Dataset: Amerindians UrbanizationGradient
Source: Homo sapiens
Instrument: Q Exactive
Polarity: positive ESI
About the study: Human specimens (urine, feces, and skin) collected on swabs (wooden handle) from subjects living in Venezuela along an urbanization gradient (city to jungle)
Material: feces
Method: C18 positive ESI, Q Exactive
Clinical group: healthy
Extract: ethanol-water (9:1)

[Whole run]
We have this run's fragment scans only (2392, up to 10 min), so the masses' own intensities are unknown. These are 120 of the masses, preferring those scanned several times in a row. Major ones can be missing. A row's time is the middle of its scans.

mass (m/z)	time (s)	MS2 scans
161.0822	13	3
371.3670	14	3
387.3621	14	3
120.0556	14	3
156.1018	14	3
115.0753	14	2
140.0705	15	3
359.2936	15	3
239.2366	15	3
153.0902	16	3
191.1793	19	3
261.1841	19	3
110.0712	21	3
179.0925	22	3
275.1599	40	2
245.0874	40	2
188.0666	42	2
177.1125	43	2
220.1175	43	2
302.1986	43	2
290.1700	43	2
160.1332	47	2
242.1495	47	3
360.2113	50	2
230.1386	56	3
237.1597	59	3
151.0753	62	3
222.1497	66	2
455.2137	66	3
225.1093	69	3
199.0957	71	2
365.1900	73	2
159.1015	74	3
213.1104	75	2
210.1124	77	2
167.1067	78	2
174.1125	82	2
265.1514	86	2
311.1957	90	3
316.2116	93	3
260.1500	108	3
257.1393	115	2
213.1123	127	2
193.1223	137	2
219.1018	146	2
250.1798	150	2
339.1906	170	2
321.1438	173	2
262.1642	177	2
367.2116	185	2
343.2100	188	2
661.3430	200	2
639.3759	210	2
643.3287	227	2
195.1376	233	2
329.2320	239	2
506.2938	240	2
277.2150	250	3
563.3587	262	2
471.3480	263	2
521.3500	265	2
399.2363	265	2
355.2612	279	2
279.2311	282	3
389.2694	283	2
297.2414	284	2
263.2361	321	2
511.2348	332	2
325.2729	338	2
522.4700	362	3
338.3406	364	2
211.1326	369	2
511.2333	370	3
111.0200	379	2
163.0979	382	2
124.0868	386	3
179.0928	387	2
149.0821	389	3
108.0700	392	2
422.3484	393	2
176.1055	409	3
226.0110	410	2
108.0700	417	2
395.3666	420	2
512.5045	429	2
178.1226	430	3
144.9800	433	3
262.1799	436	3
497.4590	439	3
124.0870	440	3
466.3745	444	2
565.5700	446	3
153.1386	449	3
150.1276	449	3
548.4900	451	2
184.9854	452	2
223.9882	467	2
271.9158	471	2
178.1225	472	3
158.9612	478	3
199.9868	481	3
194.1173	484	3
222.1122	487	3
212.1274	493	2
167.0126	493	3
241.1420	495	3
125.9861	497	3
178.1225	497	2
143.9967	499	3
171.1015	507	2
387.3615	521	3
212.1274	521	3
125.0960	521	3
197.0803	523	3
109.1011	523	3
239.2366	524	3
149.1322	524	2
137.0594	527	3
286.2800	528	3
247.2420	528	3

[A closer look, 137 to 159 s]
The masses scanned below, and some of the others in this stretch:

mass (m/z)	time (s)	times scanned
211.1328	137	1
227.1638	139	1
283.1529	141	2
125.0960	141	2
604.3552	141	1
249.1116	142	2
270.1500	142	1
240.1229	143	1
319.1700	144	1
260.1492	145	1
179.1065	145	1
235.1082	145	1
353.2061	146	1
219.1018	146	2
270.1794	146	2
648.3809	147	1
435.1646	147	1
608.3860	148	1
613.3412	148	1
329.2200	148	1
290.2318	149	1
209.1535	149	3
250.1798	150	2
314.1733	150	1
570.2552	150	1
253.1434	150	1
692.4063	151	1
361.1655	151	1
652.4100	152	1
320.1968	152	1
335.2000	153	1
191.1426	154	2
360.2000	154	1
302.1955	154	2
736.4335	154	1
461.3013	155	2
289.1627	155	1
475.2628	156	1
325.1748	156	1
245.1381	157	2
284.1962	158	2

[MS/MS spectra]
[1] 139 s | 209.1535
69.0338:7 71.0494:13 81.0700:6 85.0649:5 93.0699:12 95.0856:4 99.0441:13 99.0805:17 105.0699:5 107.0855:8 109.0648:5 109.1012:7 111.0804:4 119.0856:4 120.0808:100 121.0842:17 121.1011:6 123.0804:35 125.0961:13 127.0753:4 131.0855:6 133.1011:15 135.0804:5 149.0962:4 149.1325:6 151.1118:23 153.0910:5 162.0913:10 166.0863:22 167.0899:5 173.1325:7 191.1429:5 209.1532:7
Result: By mass alone: 149.1325 C11H17+, 133.1011 C10H13+, 109.1012 C8H13+, 107.0855 C8H11+, 105.0699 C8H9+, 93.0699 C7H9+, 81.0700 C6H9+. Formula: undetermined. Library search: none.

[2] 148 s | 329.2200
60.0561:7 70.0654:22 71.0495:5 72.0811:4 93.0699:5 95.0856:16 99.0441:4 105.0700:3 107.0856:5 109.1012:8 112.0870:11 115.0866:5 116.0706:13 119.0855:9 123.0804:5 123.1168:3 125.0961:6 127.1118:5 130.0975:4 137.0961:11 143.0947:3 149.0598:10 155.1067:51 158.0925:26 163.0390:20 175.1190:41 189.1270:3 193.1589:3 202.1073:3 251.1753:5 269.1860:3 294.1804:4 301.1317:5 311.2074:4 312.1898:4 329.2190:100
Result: C15H29N4O4+; most likely C15H28N4O4 as [M+H]+. No structure assigned. Likely class: Carboxylic acids and derivatives.
Peak assignments: m/z 329.2190 C15H29N4O4+ (precursor); m/z 312.1898 C15H26N3O4+ loss of NH3; m/z 311.2074 C15H27N4O3+ loss of H2O; m/z 294.1804 C15H24N3O3+ loss of H2O + NH3; m/z 269.1860 C14H25N2O3+ loss of CH4N2O; m/z 251.1753 C14H23N2O2+ loss of CH6N2O2; m/z 202.1073 C9H16NO4+ loss of C6H13N3; m/z 193.1589 C13H21O+ loss of C2H8N4O3; m/z 189.1270 C13H17O+; m/z 175.1190 C6H15N4O2+ loss of C9H14O2; m/z 163.0390 C9H7O3+; m/z 158.0925 C6H12N3O2+ loss of C9H17NO2; m/z 155.1067 C9H15O2+ loss of C6H14N4O2; m/z 149.0598 C9H9O2+; m/z 137.0961 C9H13O+ loss of C6H16N4O3; m/z 130.0975 C5H12N3O+ loss of C10H17NO3; m/z 127.1118 C8H15O+; m/z 123.1168 C9H15+; m/z 123.0804 C8H11O+; m/z 119.0855 C9H11+; m/z 116.0706 C5H10NO2+; m/z 115.0866 C5H11N2O+; m/z 112.0870 C5H10N3+; m/z 109.1012 C8H13+; m/z 107.0856 C8H11+; m/z 105.0700 C8H9+; m/z 99.0441 C5H7O2+; m/z 95.0856 C7H11+; m/z 93.0699 C7H9+; m/z 72.0811 C4H10N+; m/z 71.0495 C4H7O+; m/z 70.0654 C4H8N+

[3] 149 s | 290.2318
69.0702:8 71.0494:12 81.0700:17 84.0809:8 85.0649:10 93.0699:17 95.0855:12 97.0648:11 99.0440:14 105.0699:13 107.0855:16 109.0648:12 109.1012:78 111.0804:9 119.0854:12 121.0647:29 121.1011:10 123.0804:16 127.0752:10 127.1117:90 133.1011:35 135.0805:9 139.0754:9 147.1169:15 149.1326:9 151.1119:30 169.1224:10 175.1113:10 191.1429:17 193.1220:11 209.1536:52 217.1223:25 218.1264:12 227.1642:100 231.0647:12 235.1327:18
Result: C15H32NO4+; most likely C15H28O4 as [M+NH4]+. No structure assigned.
Peak assignments: m/z 227.1642 C13H23O3+; m/z 209.1536 C13H21O2+; m/z 191.1429 C13H19O+; m/z 151.1119 C10H15O+; m/z 149.1326 C11H17+; m/z 147.1169 C11H15+; m/z 139.0754 C8H11O2+; m/z 135.0805 C9H11O+; m/z 133.1011 C10H13+; m/z 127.1117 C8H15O+ loss of C7H17NO3; m/z 127.0752 C7H11O2+; m/z 123.0804 C8H11O+; m/z 121.0647 C8H9O+; m/z 119.0854 C9H11+; m/z 111.0804 C7H11O+; m/z 109.1012 C8H13+; m/z 109.0648 C7H9O+; m/z 107.0855 C8H11+; m/z 105.0699 C8H9+; m/z 99.0440 C5H7O2+; m/z 97.0648 C6H9O+; m/z 95.0855 C7H11+; m/z 93.0699 C7H9+; m/z 85.0649 C5H9O+; m/z 81.0700 C6H9+; m/z 71.0494 C4H7O+; m/z 69.0702 C5H9+

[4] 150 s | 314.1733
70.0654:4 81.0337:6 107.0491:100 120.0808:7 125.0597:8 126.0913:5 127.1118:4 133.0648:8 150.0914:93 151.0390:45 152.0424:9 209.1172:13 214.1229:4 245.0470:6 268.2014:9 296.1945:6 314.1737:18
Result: Ion formula C19H24NO3+; adduct and structure open.
Peak assignments: m/z 314.1737 C19H24NO3+ (precursor); m/z 214.1229 C14H16NO+ loss of C5H8O2; m/z 209.1172 C12H17O3+ loss of C7H7N; m/z 151.0390 C8H7O3+ loss of C11H17N; m/z 150.0914 C9H12NO+ loss of C10H12O2; m/z 133.0648 C9H9O+ loss of C10H15NO2; m/z 127.1118 C8H15O+ loss of C11H9NO2; m/z 126.0913 C7H12NO+ loss of C12H12O2; m/z 125.0597 C7H9O2+ loss of C12H15NO; m/z 120.0808 C8H10N+ loss of C11H14O3; m/z 107.0491 C7H7O+; m/z 81.0337 C5H5O+; m/z 70.0654 C4H8N+

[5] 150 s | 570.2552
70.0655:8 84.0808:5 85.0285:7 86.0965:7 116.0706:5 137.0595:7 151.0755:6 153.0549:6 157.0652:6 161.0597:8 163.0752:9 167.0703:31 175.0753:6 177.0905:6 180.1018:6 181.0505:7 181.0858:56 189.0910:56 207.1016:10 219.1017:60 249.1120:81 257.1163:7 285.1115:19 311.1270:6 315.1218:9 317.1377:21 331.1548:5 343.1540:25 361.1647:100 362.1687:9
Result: Ion formula C27H40NO12+; adduct and structure open.
Peak assignments: m/z 361.1647 C20H25O6+; m/z 343.1540 C20H23O5+; m/z 331.1548 C19H23O5+; m/z 317.1377 C18H21O5+; m/z 315.1218 C18H19O5+; m/z 311.1270 C19H19O4+; m/z 285.1115 C17H17O4+; m/z 257.1163 C16H17O3+; m/z 249.1120 C14H17O4+; m/z 219.1017 C13H15O3+; m/z 207.1016 C12H15O3+; m/z 189.0910 C12H13O2+; m/z 181.0858 C10H13O3+; m/z 181.0505 C9H9O4+; m/z 180.1018 C10H14NO2+; m/z 177.0905 C11H13O2+; m/z 175.0753 C11H11O2+; m/z 167.0703 C9H11O3+; m/z 163.0752 C10H11O2+; m/z 161.0597 C10H9O2+; m/z 157.0652 C11H9O+; m/z 153.0549 C8H9O3+; m/z 151.0755 C9H11O2+; m/z 137.0595 C8H9O2+; m/z 85.0285 C4H5O2+

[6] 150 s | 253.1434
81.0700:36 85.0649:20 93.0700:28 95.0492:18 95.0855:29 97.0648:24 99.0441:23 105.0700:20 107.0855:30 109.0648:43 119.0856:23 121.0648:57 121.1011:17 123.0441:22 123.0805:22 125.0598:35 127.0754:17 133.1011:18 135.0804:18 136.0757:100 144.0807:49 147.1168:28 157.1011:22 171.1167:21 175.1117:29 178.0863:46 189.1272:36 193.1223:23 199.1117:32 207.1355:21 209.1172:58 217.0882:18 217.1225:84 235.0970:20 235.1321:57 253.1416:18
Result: Ion formula probably C14H21O4+.
Peak assignments: m/z 253.1416 C14H21O4+ (precursor); m/z 235.1321 C14H19O3+ loss of H2O; m/z 217.1225 C14H17O2+ loss of 2 H2O; m/z 209.1172 C12H17O3+ loss of C2H4O; m/z 199.1117 C14H15O+ loss of 3 H2O; m/z 193.1223 C12H17O2+ loss of C2H4O2; m/z 189.1272 C13H17O+ loss of CH2O2 + H2O; m/z 175.1117 C12H15O+ loss of C2H6O3; m/z 171.1167 C13H15+; m/z 157.1011 C12H13+; m/z 147.1168 C11H15+ loss of C3H6O4; m/z 135.0804 C9H11O+ loss of C5H10O3; m/z 133.1011 C10H13+ loss of C4H8O4; m/z 127.0754 C7H11O2+ loss of C7H10O2; m/z 125.0598 C7H9O2+ loss of C7H12O2; m/z 123.0805 C8H11O+ loss of C6H10O3; m/z 123.0441 C7H7O2+ loss of C7H14O2; m/z 121.0648 C8H9O+ loss of C6H12O3; m/z 119.0856 C9H11+ loss of C5H10O4; m/z 109.0648 C7H9O+ loss of C7H12O3; m/z 107.0855 C8H11+ loss of C6H10O4; m/z 105.0700 C8H9+ loss of C6H12O4; m/z 99.0441 C5H7O2+ loss of C9H14O2; m/z 97.0648 C6H9O+ loss of C8H12O3; m/z 95.0855 C7H11+ loss of C7H10O4; m/z 95.0492 C6H7O+ loss of C8H14O3; m/z 93.0700 C7H9+ loss of C7H12O4; m/z 85.0649 C5H9O+ loss of C9H12O3; m/z 81.0700 C6H9+ loss of C8H12O4

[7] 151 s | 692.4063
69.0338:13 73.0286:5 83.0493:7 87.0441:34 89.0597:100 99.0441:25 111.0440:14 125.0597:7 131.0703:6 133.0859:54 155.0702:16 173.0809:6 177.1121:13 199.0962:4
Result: C30H62NO16+; most likely C30H58O16 as [M+NH4]+. No structure assigned.
Peak assignments: m/z 199.0962 C10H15O4+; m/z 177.1121 C8H17O4+; m/z 173.0809 C8H13O4+; m/z 155.0702 C8H11O3+; m/z 133.0859 C6H13O3+; m/z 131.0703 C6H11O3+; m/z 125.0597 C7H9O2+; m/z 111.0440 C6H7O2+; m/z 99.0441 C5H7O2+; m/z 89.0597 C4H9O2+; m/z 87.0441 C4H7O2+; m/z 83.0493 C5H7O+; m/z 73.0286 C3H5O2+; m/z 69.0338 C4H5O+

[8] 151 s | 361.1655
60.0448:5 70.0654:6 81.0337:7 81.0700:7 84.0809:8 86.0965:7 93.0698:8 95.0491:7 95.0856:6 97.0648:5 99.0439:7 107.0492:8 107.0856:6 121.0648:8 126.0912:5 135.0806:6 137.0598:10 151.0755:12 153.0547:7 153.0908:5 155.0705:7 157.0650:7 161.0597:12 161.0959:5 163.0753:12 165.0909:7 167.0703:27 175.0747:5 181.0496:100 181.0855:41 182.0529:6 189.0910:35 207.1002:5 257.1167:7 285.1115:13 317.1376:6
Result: C20H25O6+; most likely C20H24O6 as [M+H]+. No structure assigned.
Peak assignments: m/z 317.1376 C18H21O5+ loss of C2H4O; m/z 285.1115 C17H17O4+ loss of C3H8O2; m/z 257.1167 C16H17O3+ loss of C4H8O3; m/z 207.1002 C12H15O3+ loss of C8H10O3; m/z 189.0910 C12H13O2+ loss of C8H12O4; m/z 181.0855 C10H13O3+ loss of C10H12O3; m/z 181.0496 C9H9O4+ loss of C11H16O2; m/z 175.0747 C11H11O2+ loss of C9H14O4; m/z 167.0703 C9H11O3+ loss of C11H14O3; m/z 165.0909 C10H13O2+ loss of C10H12O4; m/z 163.0753 C10H11O2+ loss of C10H14O4; m/z 161.0959 C11H13O+; m/z 161.0597 C10H9O2+; m/z 157.0650 C11H9O+; m/z 155.0705 C8H11O3+; m/z 153.0908 C9H13O2+; m/z 153.0547 C8H9O3+; m/z 151.0755 C9H11O2+; m/z 137.0598 C8H9O2+; m/z 135.0806 C9H11O+; m/z 121.0648 C8H9O+; m/z 107.0856 C8H11+; m/z 107.0492 C7H7O+; m/z 99.0439 C5H7O2+; m/z 97.0648 C6H9O+; m/z 95.0856 C7H11+; m/z 95.0491 C6H7O+; m/z 93.0698 C7H9+; m/z 81.0700 C6H9+; m/z 81.0337 C5H5O+

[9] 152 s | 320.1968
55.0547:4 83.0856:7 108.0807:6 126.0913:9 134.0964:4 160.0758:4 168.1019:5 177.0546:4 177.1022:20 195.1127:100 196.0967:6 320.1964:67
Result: Ion C17H26N3O3+; neutral C17H25N3O3, RDBE 7; structure open.
Peak assignments: m/z 320.1964 C17H26N3O3+ (precursor); m/z 196.0967 C10H14NO3+ loss of C7H12N2; m/z 195.1127 C10H15N2O2+ loss of C7H11NO; m/z 177.1022 C10H13N2O+ loss of C7H13NO2; m/z 177.0546 C10H9O3+ loss of C7H17N3; m/z 168.1019 C9H14NO2+ loss of C8H12N2O; m/z 160.0758 C10H10NO+ loss of C7H16N2O2; m/z 134.0964 C9H12N+ loss of C8H14N2O3; m/z 126.0913 C7H12NO+ loss of C10H14N2O2; m/z 108.0807 C7H10N+; m/z 83.0856 C6H11+; m/z 55.0547 C4H7+

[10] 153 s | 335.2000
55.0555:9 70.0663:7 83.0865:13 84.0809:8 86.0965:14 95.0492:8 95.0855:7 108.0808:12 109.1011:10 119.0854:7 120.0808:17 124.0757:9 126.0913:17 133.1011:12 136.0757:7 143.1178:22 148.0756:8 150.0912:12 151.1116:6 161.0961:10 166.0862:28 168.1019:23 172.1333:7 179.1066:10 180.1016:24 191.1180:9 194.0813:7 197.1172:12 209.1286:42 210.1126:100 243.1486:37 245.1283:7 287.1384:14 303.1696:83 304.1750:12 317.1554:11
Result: By mass alone: 133.1011 C10H13+, 120.0808 C8H10N+, 119.0854 C9H11+, 109.1011 C8H13+, 108.0808 C7H10N+, 95.0855 C7H11+, 86.0965 C5H12N+, 84.0809 C5H10N+, 83.0865 C6H11+, 70.0663 C4H8N+. Formula: undetermined. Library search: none.

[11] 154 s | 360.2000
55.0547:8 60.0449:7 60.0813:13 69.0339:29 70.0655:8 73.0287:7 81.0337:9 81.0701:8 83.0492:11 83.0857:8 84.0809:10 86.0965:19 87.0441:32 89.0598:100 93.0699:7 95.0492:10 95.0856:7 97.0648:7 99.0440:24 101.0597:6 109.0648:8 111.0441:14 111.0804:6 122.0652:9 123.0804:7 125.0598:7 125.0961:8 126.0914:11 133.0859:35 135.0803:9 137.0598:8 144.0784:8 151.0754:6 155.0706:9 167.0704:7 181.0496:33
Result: Ion formula probably C17H30NO7+. Another ion of the same compound would help confirm this.
Peak assignments: m/z 181.0496 C9H9O4+; m/z 167.0704 C9H11O3+ loss of C8H19NO4; m/z 155.0706 C8H11O3+; m/z 151.0754 C9H11O2+; m/z 137.0598 C8H9O2+; m/z 135.0803 C9H11O+; m/z 133.0859 C6H13O3+; m/z 126.0914 C7H12NO+; m/z 125.0598 C7H9O2+; m/z 123.0804 C8H11O+; m/z 111.0804 C7H11O+; m/z 111.0441 C6H7O2+; m/z 109.0648 C7H9O+; m/z 101.0597 C5H9O2+; m/z 99.0440 C5H7O2+; m/z 97.0648 C6H9O+; m/z 95.0856 C7H11+; m/z 95.0492 C6H7O+; m/z 93.0699 C7H9+; m/z 89.0598 C4H9O2+; m/z 87.0441 C4H7O2+; m/z 86.0965 C5H12N+; m/z 84.0809 C5H10N+; m/z 83.0857 C6H11+; m/z 83.0492 C5H7O+; m/z 81.0701 C6H9+; m/z 81.0337 C5H5O+; m/z 73.0287 C3H5O2+; m/z 70.0655 C4H8N+; m/z 69.0339 C4H5O+; m/z 60.0813 C3H10N+; m/z 60.0449 C2H6NO+; m/z 55.0547 C4H7+

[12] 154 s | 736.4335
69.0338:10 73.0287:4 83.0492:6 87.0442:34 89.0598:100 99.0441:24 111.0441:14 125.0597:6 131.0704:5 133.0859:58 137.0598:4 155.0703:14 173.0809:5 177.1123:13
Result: C32H66NO17+; most likely C32H62O17 as [M+NH4]+. No structure assigned.
Peak assignments: m/z 177.1123 C8H17O4+; m/z 173.0809 C8H13O4+; m/z 155.0703 C8H11O3+; m/z 137.0598 C8H9O2+; m/z 133.0859 C6H13O3+; m/z 131.0704 C6H11O3+; m/z 125.0597 C7H9O2+; m/z 111.0441 C6H7O2+; m/z 99.0441 C5H7O2+; m/z 89.0598 C4H9O2+; m/z 87.0442 C4H7O2+; m/z 83.0492 C5H7O+; m/z 73.0287 C3H5O2+; m/z 69.0338 C4H5O+
Structure candidates for C32H62O17 [M+NH4]+, most likely first: OCCOCCOCCOCCOCCOCCOCCOC1COC2C(OCCOCCOCCOCCOCCOCCO)COC12 (in silico) 12%; other 88%

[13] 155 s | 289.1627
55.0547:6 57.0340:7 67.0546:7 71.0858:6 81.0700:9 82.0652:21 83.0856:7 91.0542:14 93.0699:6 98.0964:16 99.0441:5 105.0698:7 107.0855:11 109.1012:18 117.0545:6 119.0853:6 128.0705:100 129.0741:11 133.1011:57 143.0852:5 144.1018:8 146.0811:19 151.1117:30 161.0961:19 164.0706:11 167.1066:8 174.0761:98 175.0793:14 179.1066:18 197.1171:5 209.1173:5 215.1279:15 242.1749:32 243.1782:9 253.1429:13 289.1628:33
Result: Ion formula C14H25O6+; adduct and structure open. This scan alone may not settle the call. Some main peaks are unassigned, so the spectrum may be mixed.

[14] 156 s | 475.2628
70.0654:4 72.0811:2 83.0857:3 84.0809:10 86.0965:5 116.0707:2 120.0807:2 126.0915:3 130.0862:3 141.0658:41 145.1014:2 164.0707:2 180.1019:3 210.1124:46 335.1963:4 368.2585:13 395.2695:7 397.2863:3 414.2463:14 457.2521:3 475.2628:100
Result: Tentative formulas, best first: C22H39N2O9+ 0.53; C26H39N2O4S+ 0.45. If right, neutral C22H38N2O9, [M+H]+. Under C22H39N2O9+: peaks explained: 457.2521 C22H37N2O8+, 414.2463 C21H36NO7+, 210.1124 C11H16NO3+, 180.1019 C10H14NO2+, 164.0707 C9H10NO2+, 145.1014 C11H13+, 141.0658 C6H9N2O2+, 130.0862 C6H12NO2+, 126.0915 C7H12NO+, 120.0807 C8H10N+, 116.0707 C5H10NO2+, 86.0965 C5H12N+, 84.0809 C5H10N+, 83.0857 C6H11+, 72.0811 C4H10N+, 70.0654 C4H8N+. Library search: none.

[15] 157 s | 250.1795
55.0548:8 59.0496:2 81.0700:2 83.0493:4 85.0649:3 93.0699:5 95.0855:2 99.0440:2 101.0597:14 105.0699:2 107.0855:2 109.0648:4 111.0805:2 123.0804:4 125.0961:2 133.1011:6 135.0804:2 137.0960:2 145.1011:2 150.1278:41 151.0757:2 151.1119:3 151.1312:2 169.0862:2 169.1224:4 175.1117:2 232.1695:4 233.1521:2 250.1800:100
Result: Ion formula C15H24NO2+; adduct and structure open.
Peak assignments: m/z 250.1800 C15H24NO2+ (precursor); m/z 233.1521 C15H21O2+ loss of NH3; m/z 232.1695 C15H22NO+ loss of H2O; m/z 175.1117 C12H15O+ loss of C3H9NO; m/z 169.1224 C10H17O2+ loss of C5H7N; m/z 151.1119 C10H15O+ loss of C5H9NO; m/z 151.0757 C9H11O2+ loss of C6H13N; m/z 150.1278 C10H16N+ loss of C5H8O2; m/z 145.1011 C11H13+ loss of C4H11NO2; m/z 137.0960 C9H13O+ loss of C6H11NO; m/z 135.0804 C9H11O+ loss of C6H13NO; m/z 133.1011 C10H13+ loss of C5H11NO2; m/z 123.0804 C8H11O+ loss of C7H13NO; m/z 111.0805 C7H11O+ loss of C8H13NO; m/z 109.0648 C7H9O+ loss of C8H15NO; m/z 107.0855 C8H11+ loss of C7H13NO2; m/z 105.0699 C8H9+ loss of C7H15NO2; m/z 101.0597 C5H9O2+ loss of C10H15N; m/z 99.0440 C5H7O2+ loss of C10H17N; m/z 95.0855 C7H11+ loss of C8H13NO2; m/z 93.0699 C7H9+ loss of C8H15NO2; m/z 85.0649 C5H9O+ loss of C10H15NO; m/z 83.0493 C5H7O+ loss of C10H17NO; m/z 81.0700 C6H9+ loss of C9H15NO2; m/z 59.0496 C3H7O+ loss of C12H17NO; m/z 55.0548 C4H7+ loss of C11H17NO2

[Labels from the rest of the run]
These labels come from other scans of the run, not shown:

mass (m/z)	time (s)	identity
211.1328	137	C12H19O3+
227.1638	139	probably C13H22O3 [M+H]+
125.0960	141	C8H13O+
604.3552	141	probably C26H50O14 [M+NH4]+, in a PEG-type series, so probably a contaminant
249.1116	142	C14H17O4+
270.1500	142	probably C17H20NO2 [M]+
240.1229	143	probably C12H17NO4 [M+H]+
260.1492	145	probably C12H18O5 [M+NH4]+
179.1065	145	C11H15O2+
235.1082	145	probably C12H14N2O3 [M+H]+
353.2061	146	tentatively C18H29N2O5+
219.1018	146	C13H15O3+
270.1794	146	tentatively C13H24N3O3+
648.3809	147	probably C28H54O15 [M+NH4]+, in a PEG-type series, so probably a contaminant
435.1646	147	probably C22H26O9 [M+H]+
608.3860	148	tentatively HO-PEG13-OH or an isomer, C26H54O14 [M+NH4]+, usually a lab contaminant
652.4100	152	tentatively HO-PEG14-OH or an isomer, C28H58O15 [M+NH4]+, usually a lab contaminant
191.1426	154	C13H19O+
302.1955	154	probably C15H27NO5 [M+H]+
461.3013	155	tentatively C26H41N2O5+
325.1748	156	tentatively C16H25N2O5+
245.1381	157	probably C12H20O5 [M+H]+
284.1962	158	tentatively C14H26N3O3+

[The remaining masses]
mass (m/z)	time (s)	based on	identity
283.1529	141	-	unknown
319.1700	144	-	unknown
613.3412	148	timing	probably [M+Na]+ of the molecule that gives 608.3860 (tentatively HO-PEG13-OH or an isomer), usually a lab contaminant
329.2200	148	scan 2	probably C15H28N4O4 [M+H]+
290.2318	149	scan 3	probably C15H28O4 [M+NH4]+
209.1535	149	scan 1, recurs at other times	unknown (perhaps background, or a peak's tail)
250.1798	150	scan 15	C15H24NO2+
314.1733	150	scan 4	C19H24NO3+
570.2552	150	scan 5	C27H40NO12+
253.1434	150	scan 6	tentatively C14H21O4+
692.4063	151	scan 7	probably C30H58O16 [M+NH4]+, in a PEG-type series, so probably a contaminant
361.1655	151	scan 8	probably C20H24O6 [M+H]+
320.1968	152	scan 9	C17H26N3O3+
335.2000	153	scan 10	unknown
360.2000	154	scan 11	tentatively C17H30NO7+
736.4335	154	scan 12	probably C32H62O17 [M+NH4]+, in a PEG-type series, so probably a contaminant
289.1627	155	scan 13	probably C14H25O6+ (the spectrum may be mixed)
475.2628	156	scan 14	unknown

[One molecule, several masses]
- At 148 s, 2 masses probably come from one molecule, tentatively HO-PEG13-OH or an isomer (C26H54O14), usually a lab contaminant: 608.3860 [M+NH4]+ and 613.3412 [M+Na]+.